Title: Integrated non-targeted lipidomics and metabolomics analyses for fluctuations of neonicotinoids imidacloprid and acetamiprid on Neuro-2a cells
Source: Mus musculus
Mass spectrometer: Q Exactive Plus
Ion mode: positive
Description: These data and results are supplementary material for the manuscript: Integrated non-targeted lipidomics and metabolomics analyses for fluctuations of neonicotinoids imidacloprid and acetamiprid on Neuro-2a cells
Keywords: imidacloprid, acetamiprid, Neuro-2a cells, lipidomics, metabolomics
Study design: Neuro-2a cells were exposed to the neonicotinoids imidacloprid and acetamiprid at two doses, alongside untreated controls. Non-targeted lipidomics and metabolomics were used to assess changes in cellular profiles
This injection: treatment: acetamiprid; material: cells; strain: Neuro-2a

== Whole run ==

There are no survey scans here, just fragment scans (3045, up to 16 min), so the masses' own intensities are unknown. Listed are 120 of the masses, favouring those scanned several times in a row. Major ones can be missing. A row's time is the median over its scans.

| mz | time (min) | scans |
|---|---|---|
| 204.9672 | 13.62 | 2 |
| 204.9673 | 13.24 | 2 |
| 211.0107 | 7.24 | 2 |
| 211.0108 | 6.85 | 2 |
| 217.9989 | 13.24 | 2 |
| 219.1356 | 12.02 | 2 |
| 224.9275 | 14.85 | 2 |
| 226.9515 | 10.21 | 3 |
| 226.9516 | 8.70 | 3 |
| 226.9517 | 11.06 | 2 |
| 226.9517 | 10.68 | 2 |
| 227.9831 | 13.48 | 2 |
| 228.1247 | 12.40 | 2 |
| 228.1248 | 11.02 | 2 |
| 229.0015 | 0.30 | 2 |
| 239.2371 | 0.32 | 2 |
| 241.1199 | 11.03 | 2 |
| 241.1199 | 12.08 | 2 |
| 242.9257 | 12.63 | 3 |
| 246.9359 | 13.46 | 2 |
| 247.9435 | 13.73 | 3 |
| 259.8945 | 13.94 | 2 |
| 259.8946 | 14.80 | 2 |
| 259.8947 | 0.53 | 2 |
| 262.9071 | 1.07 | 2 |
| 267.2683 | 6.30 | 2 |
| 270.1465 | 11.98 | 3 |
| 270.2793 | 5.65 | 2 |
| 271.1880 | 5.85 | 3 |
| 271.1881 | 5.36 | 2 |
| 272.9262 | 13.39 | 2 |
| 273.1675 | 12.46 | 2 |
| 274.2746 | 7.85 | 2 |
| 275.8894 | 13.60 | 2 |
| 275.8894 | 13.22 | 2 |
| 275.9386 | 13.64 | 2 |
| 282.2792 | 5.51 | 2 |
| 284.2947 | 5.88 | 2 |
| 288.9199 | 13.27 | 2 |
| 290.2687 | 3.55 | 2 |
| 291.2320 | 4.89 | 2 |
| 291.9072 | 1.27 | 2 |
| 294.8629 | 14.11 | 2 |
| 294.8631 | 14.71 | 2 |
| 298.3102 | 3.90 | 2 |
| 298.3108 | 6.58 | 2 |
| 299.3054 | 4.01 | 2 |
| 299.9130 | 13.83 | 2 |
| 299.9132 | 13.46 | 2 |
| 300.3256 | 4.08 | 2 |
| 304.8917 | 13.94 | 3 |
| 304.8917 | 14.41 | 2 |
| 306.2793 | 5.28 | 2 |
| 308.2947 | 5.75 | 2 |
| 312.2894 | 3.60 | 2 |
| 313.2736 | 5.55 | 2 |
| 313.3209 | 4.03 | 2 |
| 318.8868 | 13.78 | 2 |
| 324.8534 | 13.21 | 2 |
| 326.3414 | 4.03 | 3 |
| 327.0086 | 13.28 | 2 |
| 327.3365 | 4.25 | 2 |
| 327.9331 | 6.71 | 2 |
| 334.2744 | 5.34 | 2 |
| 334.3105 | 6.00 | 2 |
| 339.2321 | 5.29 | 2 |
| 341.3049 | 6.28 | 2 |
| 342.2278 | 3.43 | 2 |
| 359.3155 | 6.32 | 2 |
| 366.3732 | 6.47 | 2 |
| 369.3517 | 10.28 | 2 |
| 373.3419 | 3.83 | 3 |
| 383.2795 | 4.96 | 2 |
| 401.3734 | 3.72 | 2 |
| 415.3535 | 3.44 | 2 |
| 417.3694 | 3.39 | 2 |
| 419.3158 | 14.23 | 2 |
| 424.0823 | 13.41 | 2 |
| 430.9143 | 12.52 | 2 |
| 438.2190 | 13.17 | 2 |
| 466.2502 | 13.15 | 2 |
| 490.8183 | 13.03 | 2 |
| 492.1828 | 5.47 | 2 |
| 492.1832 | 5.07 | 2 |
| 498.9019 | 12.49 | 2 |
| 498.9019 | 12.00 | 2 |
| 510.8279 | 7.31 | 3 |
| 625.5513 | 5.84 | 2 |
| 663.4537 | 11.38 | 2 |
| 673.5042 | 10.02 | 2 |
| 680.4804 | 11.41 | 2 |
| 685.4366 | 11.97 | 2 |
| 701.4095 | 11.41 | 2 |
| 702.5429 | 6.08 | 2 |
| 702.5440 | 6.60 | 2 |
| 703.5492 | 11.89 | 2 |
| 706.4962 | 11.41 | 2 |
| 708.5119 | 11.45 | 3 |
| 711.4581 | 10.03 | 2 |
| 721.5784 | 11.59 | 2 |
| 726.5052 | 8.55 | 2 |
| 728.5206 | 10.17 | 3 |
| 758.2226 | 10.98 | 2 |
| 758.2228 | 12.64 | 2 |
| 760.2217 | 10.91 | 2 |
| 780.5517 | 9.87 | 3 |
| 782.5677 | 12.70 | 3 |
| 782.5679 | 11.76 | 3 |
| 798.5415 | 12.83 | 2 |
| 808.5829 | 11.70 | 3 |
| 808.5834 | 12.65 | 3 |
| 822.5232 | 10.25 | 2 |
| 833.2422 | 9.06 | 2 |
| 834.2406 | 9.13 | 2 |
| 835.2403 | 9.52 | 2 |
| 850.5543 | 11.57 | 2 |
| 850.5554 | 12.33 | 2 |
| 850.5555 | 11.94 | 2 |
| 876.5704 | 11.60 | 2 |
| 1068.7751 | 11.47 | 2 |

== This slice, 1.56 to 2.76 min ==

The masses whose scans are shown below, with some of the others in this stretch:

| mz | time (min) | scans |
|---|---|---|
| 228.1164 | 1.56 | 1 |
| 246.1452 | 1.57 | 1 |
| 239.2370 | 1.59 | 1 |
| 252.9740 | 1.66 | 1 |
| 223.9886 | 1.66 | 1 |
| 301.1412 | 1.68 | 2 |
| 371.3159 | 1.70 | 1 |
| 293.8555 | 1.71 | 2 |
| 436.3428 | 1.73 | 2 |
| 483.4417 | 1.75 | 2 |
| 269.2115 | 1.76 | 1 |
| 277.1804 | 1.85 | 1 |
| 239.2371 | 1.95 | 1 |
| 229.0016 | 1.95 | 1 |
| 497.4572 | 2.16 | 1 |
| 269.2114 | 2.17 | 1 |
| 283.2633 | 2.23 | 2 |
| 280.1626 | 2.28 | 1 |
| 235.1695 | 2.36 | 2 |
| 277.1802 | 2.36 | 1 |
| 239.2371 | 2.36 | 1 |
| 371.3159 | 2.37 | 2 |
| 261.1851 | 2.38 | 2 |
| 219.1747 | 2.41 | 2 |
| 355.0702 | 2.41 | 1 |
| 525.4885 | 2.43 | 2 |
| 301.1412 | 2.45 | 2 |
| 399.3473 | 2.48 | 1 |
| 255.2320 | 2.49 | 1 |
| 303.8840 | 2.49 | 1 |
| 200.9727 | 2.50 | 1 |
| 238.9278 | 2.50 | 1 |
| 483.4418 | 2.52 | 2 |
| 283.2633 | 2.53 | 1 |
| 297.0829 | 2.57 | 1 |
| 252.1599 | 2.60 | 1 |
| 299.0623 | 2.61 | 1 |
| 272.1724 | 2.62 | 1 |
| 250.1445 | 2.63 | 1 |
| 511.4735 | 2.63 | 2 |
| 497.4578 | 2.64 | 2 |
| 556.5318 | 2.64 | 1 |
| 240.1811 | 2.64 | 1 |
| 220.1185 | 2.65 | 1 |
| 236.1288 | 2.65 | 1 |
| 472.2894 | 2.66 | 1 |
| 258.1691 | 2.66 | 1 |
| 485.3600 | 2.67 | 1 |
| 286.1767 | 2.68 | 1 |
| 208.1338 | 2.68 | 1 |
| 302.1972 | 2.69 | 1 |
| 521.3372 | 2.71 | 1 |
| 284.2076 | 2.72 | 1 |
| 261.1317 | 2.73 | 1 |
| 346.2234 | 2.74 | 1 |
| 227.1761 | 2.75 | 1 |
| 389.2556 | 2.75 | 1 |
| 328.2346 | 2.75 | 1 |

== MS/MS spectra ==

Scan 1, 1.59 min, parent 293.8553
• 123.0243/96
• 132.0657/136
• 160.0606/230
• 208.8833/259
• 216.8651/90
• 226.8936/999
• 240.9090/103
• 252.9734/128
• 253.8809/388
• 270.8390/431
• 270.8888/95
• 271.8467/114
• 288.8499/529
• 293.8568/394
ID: Likely inorganic or metal-containing ion.

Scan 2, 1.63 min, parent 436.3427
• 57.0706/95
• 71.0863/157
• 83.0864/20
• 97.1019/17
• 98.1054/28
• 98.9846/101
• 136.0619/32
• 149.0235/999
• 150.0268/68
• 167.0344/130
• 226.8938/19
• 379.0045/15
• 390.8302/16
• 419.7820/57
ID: Likely formula C26H42O4 ([M+NH4]+, ion C26H46NO4+). Class: Benzene and substituted derivatives.
Peak formulas, by exact mass:
  m/z 167.0344 C8H7O4+
  m/z 149.0235 C8H5O3+
  m/z 71.0863 C5H11+
  m/z 57.0706 C4H9+
Chance of each structure for C26H42O4 [M+NH4]+:
  Dinonyl phthalate, CCCCCCCCCOC(=O)c1ccccc1C(=O)OCCCCCCCCC, p=11%
  Octyl decyl phthalate, CCCCCCCCCCOC(=O)c1ccccc1C(=O)OCCCCCCCC, p=5%
  1-O-heptyl 2-O-undecyl benzene-1,2-dicarboxylate, CCCCCCCCCCCOC(=O)c1ccccc1C(=O)OCCCCCCC, p=4%
  bis(2-ethylheptyl) benzene-1,2-dicarboxylate, CCCCCC(CC)COC(=O)c1ccccc1C(=O)OCC(CC)CCCCC, p=3%
  not listed, p=77%

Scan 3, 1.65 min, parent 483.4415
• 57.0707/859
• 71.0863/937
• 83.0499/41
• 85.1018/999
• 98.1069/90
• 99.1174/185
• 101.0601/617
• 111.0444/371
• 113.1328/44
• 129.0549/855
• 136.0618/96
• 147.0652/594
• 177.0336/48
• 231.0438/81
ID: Composition C30H59O4+; not identified further. Class: Fatty Acyls.
Peak formulas, by exact mass:
  m/z 147.0652 C6H11O4+
  m/z 129.0549 C6H9O3+
  m/z 113.1328 C8H17+
  m/z 111.0444 C6H7O2+
  m/z 101.0601 C5H9O2+
  m/z 99.1174 C7H15+
  m/z 85.1018 C6H13+
  m/z 83.0499 C5H7O+
  m/z 71.0863 C5H11+
  m/z 57.0707 C4H9+

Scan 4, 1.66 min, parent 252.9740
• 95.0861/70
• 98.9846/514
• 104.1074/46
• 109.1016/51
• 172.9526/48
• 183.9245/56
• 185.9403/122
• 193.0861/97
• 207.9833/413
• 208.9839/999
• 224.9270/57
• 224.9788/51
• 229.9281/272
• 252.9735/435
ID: Likely inorganic or metal-containing ion.

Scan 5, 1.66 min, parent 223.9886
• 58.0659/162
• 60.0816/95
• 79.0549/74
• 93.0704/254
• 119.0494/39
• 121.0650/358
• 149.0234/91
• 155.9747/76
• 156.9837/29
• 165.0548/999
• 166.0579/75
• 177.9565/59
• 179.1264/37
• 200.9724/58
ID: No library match. Formula: undetermined.

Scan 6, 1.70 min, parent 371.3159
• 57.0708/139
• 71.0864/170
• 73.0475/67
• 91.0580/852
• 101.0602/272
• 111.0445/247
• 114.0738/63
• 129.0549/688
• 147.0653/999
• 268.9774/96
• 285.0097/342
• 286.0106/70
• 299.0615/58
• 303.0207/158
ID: Likely Di(2-ethylhexyl) adipate, CCCCC(CC)COC(=O)CCCCC(=O)OCC(CC)CCCC or a close isomer (C22H42O4, [M+H]+). Class: Fatty Acyls.
Peak formulas, by exact mass:
  m/z 147.0653 C6H11O4+
  m/z 129.0549 C6H9O3+
  m/z 111.0445 C6H7O2+
  m/z 101.0602 C5H9O2+
  m/z 71.0864 C5H11+
  m/z 57.0708 C4H9+
Chance of each structure for C22H42O4 [M+H]+:
  Di(2-ethylhexyl) adipate, CCCCC(CC)COC(=O)CCCCC(=O)OCC(CC)CCCC, p=36%
  Dioctyl adipate, CCCCCCCCOC(=O)CCCCC(=O)OCCCCCCCC, p=7%
  not listed, p=57%

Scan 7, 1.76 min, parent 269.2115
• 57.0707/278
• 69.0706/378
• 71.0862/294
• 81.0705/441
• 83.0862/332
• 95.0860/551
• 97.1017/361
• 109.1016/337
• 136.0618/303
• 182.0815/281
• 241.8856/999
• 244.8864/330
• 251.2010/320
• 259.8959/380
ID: Composition C16H29O3+; not identified further.
Peak formulas, by exact mass:
  m/z 251.2010 C16H27O2+
  m/z 109.1016 C8H13+
  m/z 97.1017 C7H13+
  m/z 95.0860 C7H11+
  m/z 83.0862 C6H11+
  m/z 81.0705 C6H9+
  m/z 71.0862 C5H11+
  m/z 69.0706 C5H9+
  m/z 57.0707 C4H9+

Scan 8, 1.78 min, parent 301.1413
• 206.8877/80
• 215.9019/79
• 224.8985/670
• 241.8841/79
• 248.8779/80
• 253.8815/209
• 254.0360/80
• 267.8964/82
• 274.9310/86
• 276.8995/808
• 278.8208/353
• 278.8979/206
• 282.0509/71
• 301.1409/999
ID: Composition C16H22NaO4+; not identified further. Another ion of the same compound would help confirm this.

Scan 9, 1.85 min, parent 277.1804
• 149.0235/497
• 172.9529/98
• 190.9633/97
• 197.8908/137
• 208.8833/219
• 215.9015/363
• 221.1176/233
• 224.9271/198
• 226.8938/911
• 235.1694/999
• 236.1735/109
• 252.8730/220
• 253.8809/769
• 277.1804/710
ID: Best ion formula, uncertain: C17H25O3+. Some main peaks are unassigned, so the spectrum may be mixed.

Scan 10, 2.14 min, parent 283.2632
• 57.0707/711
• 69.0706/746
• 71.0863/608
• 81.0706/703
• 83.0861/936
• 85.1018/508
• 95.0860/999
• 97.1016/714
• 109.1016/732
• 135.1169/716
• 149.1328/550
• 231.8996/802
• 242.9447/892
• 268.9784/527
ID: Composition C18H35O2+; not identified further.
Peak formulas, by exact mass:
  m/z 149.1328 C11H17+
  m/z 135.1169 C10H15+
  m/z 109.1016 C8H13+
  m/z 97.1016 C7H13+
  m/z 95.0860 C7H11+
  m/z 85.1018 C6H13+
  m/z 83.0861 C6H11+
  m/z 81.0706 C6H9+
  m/z 71.0863 C5H11+
  m/z 69.0706 C5H9+
  m/z 57.0707 C4H9+

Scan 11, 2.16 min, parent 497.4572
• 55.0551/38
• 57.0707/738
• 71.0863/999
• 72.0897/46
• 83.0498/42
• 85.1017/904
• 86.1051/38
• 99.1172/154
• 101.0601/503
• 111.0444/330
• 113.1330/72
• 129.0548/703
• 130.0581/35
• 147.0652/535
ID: Ion C31H61O4+; neutral C31H60O4, RDBE 2; structure open.
Peak formulas, by exact mass:
  m/z 147.0652 C6H11O4+
  m/z 129.0548 C6H9O3+
  m/z 113.1330 C8H17+
  m/z 111.0444 C6H7O2+
  m/z 101.0601 C5H9O2+
  m/z 99.1172 C7H15+
  m/z 85.1017 C6H13+
  m/z 83.0498 C5H7O+
  m/z 71.0863 C5H11+
  m/z 57.0707 C4H9+

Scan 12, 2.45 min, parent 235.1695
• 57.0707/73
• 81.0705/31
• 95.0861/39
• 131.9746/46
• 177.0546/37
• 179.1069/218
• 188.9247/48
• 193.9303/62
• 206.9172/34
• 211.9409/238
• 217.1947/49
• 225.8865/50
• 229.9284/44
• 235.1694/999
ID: Best ion formula, uncertain: C15H23O2+. A better scan would help confirm this.

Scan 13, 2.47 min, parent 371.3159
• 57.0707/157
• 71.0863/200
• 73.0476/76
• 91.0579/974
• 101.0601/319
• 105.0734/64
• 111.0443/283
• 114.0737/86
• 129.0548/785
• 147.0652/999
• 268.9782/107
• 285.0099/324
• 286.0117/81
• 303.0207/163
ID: Likely Di(2-ethylhexyl) adipate, CCCCC(CC)COC(=O)CCCCC(=O)OCC(CC)CCCC or a close isomer (C22H42O4, [M+H]+). Class: Fatty Acyls.
Peak formulas, by exact mass:
  m/z 147.0652 C6H11O4+
  m/z 129.0548 C6H9O3+
  m/z 111.0443 C6H7O2+
  m/z 101.0601 C5H9O2+
  m/z 71.0863 C5H11+
  m/z 57.0707 C4H9+
Chance of each structure for C22H42O4 [M+H]+:
  Di(2-ethylhexyl) adipate, CCCCC(CC)COC(=O)CCCCC(=O)OCC(CC)CCCC, p=36%
  Dioctyl adipate, CCCCCCCCOC(=O)CCCCC(=O)OCCCCCCCC, p=7%
  not listed, p=57%

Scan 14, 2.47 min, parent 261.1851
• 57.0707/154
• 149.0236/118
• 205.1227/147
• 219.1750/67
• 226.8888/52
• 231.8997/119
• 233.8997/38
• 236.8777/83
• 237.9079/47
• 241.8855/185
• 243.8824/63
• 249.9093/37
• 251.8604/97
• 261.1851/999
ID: Best ion formula, uncertain: C17H25O2+. This spectrum alone may not be enough to confirm it.

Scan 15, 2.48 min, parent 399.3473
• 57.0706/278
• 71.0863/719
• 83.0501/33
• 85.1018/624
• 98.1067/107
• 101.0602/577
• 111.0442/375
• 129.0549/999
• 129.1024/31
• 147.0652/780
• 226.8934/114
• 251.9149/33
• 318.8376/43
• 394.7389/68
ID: Likely formula C24H46O4 ([M+H]+, ion C24H47O4+). Class: Fatty Acyls.
Peak formulas, by exact mass:
  m/z 147.0652 C6H11O4+
  m/z 129.0549 C6H9O3+
  m/z 111.0442 C6H7O2+
  m/z 101.0602 C5H9O2+
  m/z 85.1018 C6H13+
  m/z 71.0863 C5H11+
  m/z 57.0706 C4H9+
Chance of each structure for C24H46O4 [M+H]+:
  bis(7-methyloctyl) hexanedioate, CC(C)CCCCCCOC(=O)CCCCC(=O)OCCCCCCC(C)C, p=16%
  dinonyl hexanedioate, CCCCCCCCCOC(=O)CCCCC(=O)OCCCCCCCCC, p=3%
  not listed, p=81%

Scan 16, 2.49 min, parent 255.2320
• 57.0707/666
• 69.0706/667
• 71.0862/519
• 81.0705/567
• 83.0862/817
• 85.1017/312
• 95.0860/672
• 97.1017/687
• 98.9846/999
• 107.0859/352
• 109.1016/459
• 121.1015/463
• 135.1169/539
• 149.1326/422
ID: Composition C16H31O2+; not identified further. May be an in-source fragment.
Peak formulas, by exact mass:
  m/z 135.1169 C10H15+
  m/z 121.1015 C9H13+
  m/z 109.1016 C8H13+
  m/z 107.0859 C8H11+
  m/z 97.1017 C7H13+
  m/z 95.0860 C7H11+
  m/z 85.1017 C6H13+
  m/z 83.0862 C6H11+
  m/z 81.0705 C6H9+
  m/z 71.0862 C5H11+
  m/z 69.0706 C5H9+
  m/z 57.0707 C4H9+

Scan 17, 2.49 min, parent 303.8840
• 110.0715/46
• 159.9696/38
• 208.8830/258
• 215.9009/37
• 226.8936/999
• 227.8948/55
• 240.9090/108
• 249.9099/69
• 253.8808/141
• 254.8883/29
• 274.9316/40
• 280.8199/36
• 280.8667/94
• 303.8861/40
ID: Likely inorganic or metal-containing ion.

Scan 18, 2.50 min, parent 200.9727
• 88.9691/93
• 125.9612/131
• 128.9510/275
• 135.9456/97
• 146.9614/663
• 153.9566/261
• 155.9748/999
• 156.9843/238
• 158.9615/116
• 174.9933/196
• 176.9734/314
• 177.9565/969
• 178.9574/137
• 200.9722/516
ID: Likely inorganic or metal-containing ion.

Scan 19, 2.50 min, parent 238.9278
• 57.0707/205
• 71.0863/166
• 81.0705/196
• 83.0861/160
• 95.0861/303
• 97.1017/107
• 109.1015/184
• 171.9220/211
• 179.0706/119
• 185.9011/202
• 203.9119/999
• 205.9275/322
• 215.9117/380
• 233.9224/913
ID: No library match. Formula: undetermined.

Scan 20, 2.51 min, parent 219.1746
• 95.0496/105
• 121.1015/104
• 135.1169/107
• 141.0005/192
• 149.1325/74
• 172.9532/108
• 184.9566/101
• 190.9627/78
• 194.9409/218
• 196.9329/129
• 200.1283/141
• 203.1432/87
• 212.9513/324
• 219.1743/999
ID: Best ion formula, uncertain: C15H23O+.

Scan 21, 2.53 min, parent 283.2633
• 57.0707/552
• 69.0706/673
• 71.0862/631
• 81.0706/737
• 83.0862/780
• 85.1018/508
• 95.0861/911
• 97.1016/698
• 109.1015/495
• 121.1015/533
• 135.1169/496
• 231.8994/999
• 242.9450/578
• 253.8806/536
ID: Composition C18H35O2+; not identified further.
Peak formulas, by exact mass:
  m/z 135.1169 C10H15+
  m/z 121.1015 C9H13+
  m/z 109.1015 C8H13+
  m/z 97.1016 C7H13+
  m/z 95.0861 C7H11+
  m/z 85.1018 C6H13+
  m/z 83.0862 C6H11+
  m/z 81.0706 C6H9+
  m/z 71.0862 C5H11+
  m/z 69.0706 C5H9+
  m/z 57.0707 C4H9+

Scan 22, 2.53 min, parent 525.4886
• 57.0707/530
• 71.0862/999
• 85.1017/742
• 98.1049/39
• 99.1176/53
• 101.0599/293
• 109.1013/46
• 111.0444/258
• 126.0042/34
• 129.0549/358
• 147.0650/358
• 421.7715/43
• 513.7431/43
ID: Best ion formula, uncertain: C33H65O4+. Class: Fatty Acyls.
Peak formulas, by exact mass:
  m/z 147.0650 C6H11O4+
  m/z 129.0549 C6H9O3+
  m/z 111.0444 C6H7O2+
  m/z 109.1013 C8H13+
  m/z 101.0599 C5H9O2+
  m/z 99.1176 C7H15+
  m/z 85.1017 C6H13+
  m/z 71.0862 C5H11+
  m/z 57.0707 C4H9+

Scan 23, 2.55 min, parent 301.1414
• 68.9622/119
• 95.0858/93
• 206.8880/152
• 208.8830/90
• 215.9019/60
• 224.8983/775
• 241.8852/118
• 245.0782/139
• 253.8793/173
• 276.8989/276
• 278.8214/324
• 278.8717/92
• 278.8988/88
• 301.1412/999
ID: Best ion formula, uncertain: C16H22NaO4+. Another ion of the same compound would help confirm this.

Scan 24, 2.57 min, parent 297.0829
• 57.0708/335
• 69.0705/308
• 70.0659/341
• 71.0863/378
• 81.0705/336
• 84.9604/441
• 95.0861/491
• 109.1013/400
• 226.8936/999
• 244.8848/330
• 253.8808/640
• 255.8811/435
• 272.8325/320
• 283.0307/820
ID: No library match. Formula: undetermined. Fragments with one fitting formula: 95.0861 C7H11+, 81.0705 C6H9+, 71.0863 C5H11+, 70.0659 C4H8N+, 69.0705 C5H9+. Commonly read as 70.0659 (proline immonium), though other structures fit.

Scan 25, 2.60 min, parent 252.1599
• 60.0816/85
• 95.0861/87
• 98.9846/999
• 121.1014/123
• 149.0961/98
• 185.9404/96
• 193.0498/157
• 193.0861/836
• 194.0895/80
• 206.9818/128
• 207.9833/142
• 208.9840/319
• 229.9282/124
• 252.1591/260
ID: Best ion formula, uncertain: C14H22NO3+. A better scan would help confirm this. Some main peaks are unassigned, so the spectrum may be mixed.

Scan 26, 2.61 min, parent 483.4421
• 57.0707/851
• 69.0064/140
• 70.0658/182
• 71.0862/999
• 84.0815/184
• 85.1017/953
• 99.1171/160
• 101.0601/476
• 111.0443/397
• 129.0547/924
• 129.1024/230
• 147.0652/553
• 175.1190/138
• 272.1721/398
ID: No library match. Formula: undetermined. Fragments with one fitting formula: 129.1024 C6H13N2O+, 129.0547 C6H9O3+, 111.0443 C6H7O2+, 101.0601 C5H9O2+, 99.1171 C7H15+, 85.1017 C6H13+, 84.0815 C5H10N+, 71.0862 C5H11+, 70.0658 C4H8N+, 57.0707 C4H9+. Commonly read as 84.0815 (lysine or pipecolate immonium), 70.0658 (proline immonium), though other structures fit.

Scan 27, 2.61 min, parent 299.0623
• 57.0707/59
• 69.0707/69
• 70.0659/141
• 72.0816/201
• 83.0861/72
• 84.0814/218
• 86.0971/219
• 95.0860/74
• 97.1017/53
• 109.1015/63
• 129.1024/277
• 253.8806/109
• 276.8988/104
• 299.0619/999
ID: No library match. Ranked ion formulas (unconfirmed): C13H16ClN2O2S+ 0.32. Fragments with one fitting formula: 129.1024 C6H13N2O+, 97.1017 C7H13+, 95.0860 C7H11+, 86.0971 C5H12N+, 84.0814 C5H10N+, 83.0861 C6H11+, 72.0816 C4H10N+, 70.0659 C4H8N+, 69.0707 C5H9+, 57.0707 C4H9+. Commonly read as 86.0971 (leucine or isoleucine immonium), 84.0814 (lysine or pipecolate immonium), 70.0659 (proline immonium), though other structures fit.

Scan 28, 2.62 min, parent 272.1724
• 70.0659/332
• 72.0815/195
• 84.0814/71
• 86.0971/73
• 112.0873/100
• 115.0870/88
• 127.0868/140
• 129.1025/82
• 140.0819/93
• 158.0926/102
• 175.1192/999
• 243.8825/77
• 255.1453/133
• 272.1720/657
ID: Best ion formula, uncertain: C11H22N5O3+. A better scan would help confirm this.
Peak formulas, by exact mass:
  m/z 272.1720 C11H22N5O3+ (precursor)
  m/z 255.1453 C11H19N4O3+
  m/z 175.1192 C6H15N4O2+
  m/z 158.0926 C6H12N3O2+
  m/z 140.0819 C6H10N3O+
  m/z 129.1025 C6H13N2O+
  m/z 127.0868 C6H11N2O+
  m/z 115.0870 C5H11N2O+
  m/z 112.0873 C5H10N3+
  m/z 86.0971 C5H12N+
  m/z 84.0814 C5H10N+
  m/z 72.0815 C4H10N+
  m/z 70.0659 C4H8N+

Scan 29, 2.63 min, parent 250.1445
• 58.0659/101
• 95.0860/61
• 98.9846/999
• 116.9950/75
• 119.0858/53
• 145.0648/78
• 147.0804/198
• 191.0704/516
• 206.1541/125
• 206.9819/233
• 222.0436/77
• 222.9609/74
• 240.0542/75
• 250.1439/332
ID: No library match. Formula: undetermined. Mass differences fit CO2 to 206.1541, C3H9N to 191.0704. Fragments with one fitting formula: 119.0858 C9H11+, 95.0860 C7H11+, 58.0659 C3H8N+.

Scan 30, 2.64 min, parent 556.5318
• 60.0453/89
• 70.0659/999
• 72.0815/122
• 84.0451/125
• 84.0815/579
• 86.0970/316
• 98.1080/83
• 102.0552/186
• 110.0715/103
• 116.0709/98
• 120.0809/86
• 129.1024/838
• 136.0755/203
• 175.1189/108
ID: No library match. Formula: undetermined. Fragments with one fitting formula: 129.1024 C6H13N2O+, 120.0809 C8H10N+, 116.0709 C5H10NO2+, 110.0715 C5H8N3+, 102.0552 C4H8NO2+, 86.0970 C5H12N+, 84.0815 C5H10N+, 84.0451 C4H6NO+, 72.0815 C4H10N+, 70.0659 C4H8N+, 60.0453 C2H6NO+. Commonly read as 86.0970 (leucine or isoleucine immonium), 84.0815 (lysine or pipecolate immonium), 70.0659 (proline immonium), though other structures fit.

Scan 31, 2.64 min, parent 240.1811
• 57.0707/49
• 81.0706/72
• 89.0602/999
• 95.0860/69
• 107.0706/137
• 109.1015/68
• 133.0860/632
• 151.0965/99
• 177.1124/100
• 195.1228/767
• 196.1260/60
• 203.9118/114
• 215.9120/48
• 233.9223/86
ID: Likely 3,6,9,12-Tetraoxatetradecan-1-ol, CCOCCOCCOCCOCCO (C10H22O5, [M+NH4]+). Class: Organooxygen compounds.
Peak formulas, by exact mass:
  m/z 195.1228 C8H19O5+
  m/z 177.1124 C8H17O4+
  m/z 151.0965 C6H15O4+ (*OCCOCCOCCO)
  m/z 109.1015 C8H13+
  m/z 107.0706 C4H11O3+ (*OCCOCCO)
  m/z 95.0860 C7H11+
  m/z 89.0602 C4H9O2+
  m/z 81.0706 C6H9+
  m/z 57.0707 C4H9+
Chance of each structure for C10H22O5 [M+NH4]+:
  3,6,9,12-Tetraoxatetradecan-1-ol, CCOCCOCCOCCOCCO, p=70%
  not listed, p=30%

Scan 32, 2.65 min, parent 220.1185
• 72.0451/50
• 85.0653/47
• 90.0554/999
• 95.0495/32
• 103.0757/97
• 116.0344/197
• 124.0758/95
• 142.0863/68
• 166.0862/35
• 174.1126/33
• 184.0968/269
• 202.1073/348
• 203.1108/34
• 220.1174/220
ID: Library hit: pantothenic acid; C9H17NO5; [M+H]+; CC(C)(CO)C(O)C(=O)NCCC(=O)O.
Peak formulas, by exact mass:
  m/z 220.1174 C9H18NO5+ (precursor)
  m/z 202.1073 C9H16NO4+
  m/z 184.0968 C9H14NO3+
  m/z 174.1126 C8H16NO3+
  m/z 166.0862 C9H12NO2+
  m/z 142.0863 C7H12NO2+
  m/z 124.0758 C7H10NO+
  m/z 116.0344 C4H6NO3+ (*C(=O)NCCC(=O)O)
  m/z 103.0757 C5H11O2+ (*C(O)C(C)(C)CO)
  m/z 95.0495 C6H7O+
  m/z 90.0554 C3H8NO2+
  m/z 85.0653 C5H9O+
  m/z 72.0451 C3H6NO+

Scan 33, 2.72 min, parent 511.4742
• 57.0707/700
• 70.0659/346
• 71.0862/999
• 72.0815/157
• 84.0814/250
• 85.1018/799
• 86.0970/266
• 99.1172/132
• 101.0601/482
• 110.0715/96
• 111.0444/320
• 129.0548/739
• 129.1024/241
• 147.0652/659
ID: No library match. Formula: undetermined. Fragments with one fitting formula: 129.1024 C6H13N2O+, 129.0548 C6H9O3+, 111.0444 C6H7O2+, 110.0715 C5H8N3+, 101.0601 C5H9O2+, 99.1172 C7H15+, 86.0970 C5H12N+, 85.1018 C6H13+, 84.0814 C5H10N+, 72.0815 C4H10N+, 71.0862 C5H11+, 70.0659 C4H8N+, 57.0707 C4H9+. Commonly read as 86.0970 (leucine or isoleucine immonium), 84.0814 (lysine or pipecolate immonium), 70.0659 (proline immonium), though other structures fit.

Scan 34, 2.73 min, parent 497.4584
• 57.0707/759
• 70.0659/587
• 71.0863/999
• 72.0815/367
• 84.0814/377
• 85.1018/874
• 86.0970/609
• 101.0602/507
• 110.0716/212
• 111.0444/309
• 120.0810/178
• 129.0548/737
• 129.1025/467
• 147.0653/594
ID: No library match. Formula: undetermined. Fragments with one fitting formula: 129.1025 C6H13N2O+, 129.0548 C6H9O3+, 120.0810 C8H10N+, 111.0444 C6H7O2+, 110.0716 C5H8N3+, 101.0602 C5H9O2+, 86.0970 C5H12N+, 85.1018 C6H13+, 84.0814 C5H10N+, 72.0815 C4H10N+, 71.0863 C5H11+, 70.0659 C4H8N+, 57.0707 C4H9+. Commonly read as 120.0810 (phenylalanine immonium), 110.0716 (histidine immonium), 86.0970 (leucine or isoleucine immonium), though other structures fit.

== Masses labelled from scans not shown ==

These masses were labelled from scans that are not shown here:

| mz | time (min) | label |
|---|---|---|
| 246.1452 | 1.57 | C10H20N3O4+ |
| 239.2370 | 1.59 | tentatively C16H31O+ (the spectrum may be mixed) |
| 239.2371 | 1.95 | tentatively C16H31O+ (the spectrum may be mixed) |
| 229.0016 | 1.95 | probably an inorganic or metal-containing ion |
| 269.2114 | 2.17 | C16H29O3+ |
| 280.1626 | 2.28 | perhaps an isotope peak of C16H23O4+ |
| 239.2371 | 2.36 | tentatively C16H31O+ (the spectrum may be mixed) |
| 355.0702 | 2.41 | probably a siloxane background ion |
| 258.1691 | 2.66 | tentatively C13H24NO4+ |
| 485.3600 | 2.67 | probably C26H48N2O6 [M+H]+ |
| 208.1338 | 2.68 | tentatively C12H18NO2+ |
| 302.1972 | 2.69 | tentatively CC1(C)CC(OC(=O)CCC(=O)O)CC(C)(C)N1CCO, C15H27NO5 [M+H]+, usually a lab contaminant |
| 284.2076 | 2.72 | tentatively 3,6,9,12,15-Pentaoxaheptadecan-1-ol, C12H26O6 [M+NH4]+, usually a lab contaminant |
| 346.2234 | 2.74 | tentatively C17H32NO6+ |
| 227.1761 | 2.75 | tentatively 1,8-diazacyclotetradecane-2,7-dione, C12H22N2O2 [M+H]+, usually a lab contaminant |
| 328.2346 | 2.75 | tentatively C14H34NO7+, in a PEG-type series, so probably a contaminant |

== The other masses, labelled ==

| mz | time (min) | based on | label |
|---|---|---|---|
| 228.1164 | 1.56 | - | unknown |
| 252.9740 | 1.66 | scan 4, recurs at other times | probably an inorganic or metal-containing ion (perhaps background, or a peak's tail) |
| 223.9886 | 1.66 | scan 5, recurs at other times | unknown (perhaps background, or a peak's tail) |
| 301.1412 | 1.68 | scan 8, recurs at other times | probably C16H22NaO4+ (perhaps background, or a peak's tail) |
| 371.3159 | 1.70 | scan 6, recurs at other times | likely Di(2-ethylhexyl) adipate or an isomer, C22H42O4 [M+H]+, usually a lab contaminant (perhaps background, or a peak's tail) |
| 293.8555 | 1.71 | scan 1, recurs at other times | probably an inorganic or metal-containing ion (perhaps background, or a peak's tail) |
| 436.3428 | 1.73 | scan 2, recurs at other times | probably C26H42O4 [M+NH4]+ (perhaps background, or a peak's tail) |
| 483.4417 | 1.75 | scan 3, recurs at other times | C30H59O4+ (perhaps background, or a peak's tail) |
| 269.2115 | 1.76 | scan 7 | C16H29O3+ |
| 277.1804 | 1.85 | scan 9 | tentatively C17H25O3+ (the spectrum may be mixed) |
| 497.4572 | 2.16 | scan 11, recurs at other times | C31H61O4+ (perhaps background, or a peak's tail) |
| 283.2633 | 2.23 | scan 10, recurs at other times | C18H35O2+ (perhaps background, or a peak's tail) |
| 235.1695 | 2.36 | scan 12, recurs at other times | tentatively C15H23O2+ (perhaps background, or a peak's tail) |
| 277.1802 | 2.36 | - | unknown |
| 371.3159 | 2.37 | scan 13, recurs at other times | likely Di(2-ethylhexyl) adipate or an isomer, C22H42O4 [M+H]+, usually a lab contaminant (perhaps background, or a peak's tail) |
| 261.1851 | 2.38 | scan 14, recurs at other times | tentatively C17H25O2+ (perhaps background, or a peak's tail) |
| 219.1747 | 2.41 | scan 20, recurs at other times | tentatively C15H23O+ (perhaps background, or a peak's tail) |
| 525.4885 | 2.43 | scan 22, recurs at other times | tentatively C33H65O4+ (perhaps background, or a peak's tail) |
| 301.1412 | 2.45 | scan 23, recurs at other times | tentatively C16H22NaO4+ (perhaps background, or a peak's tail) |
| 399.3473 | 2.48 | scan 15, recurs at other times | probably C24H46O4 [M+H]+ (perhaps background, or a peak's tail) |
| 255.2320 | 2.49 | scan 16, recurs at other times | C16H31O2+ (perhaps background, or a peak's tail) |
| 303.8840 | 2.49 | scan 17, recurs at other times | probably an inorganic or metal-containing ion (perhaps background, or a peak's tail) |
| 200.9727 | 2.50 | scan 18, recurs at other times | probably an inorganic or metal-containing ion (perhaps background, or a peak's tail) |
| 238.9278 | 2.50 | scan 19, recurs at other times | unknown (perhaps background, or a peak's tail) |
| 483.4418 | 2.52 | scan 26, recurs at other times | unknown (perhaps background, or a peak's tail) |
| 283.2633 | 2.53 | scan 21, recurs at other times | C18H35O2+ (perhaps background, or a peak's tail) |
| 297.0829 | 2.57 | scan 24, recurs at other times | unknown (perhaps background, or a peak's tail) |
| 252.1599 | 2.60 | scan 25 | tentatively C14H22NO3+ (the spectrum may be mixed) |
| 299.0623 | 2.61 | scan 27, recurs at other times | unknown (perhaps background, or a peak's tail) |
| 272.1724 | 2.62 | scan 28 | tentatively C11H22N5O3+ |
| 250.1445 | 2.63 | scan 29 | unknown |
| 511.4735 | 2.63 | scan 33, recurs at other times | unknown (perhaps background, or a peak's tail) |
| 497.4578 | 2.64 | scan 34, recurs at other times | unknown (perhaps background, or a peak's tail) |
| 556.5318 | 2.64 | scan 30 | unknown |
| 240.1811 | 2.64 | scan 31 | likely 3,6,9,12-Tetraoxatetradecan-1-ol, C10H22O5 [M+NH4]+, usually a lab contaminant |
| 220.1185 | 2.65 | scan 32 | putatively pantothenic acid, C9H17NO5 [M+H]+ |
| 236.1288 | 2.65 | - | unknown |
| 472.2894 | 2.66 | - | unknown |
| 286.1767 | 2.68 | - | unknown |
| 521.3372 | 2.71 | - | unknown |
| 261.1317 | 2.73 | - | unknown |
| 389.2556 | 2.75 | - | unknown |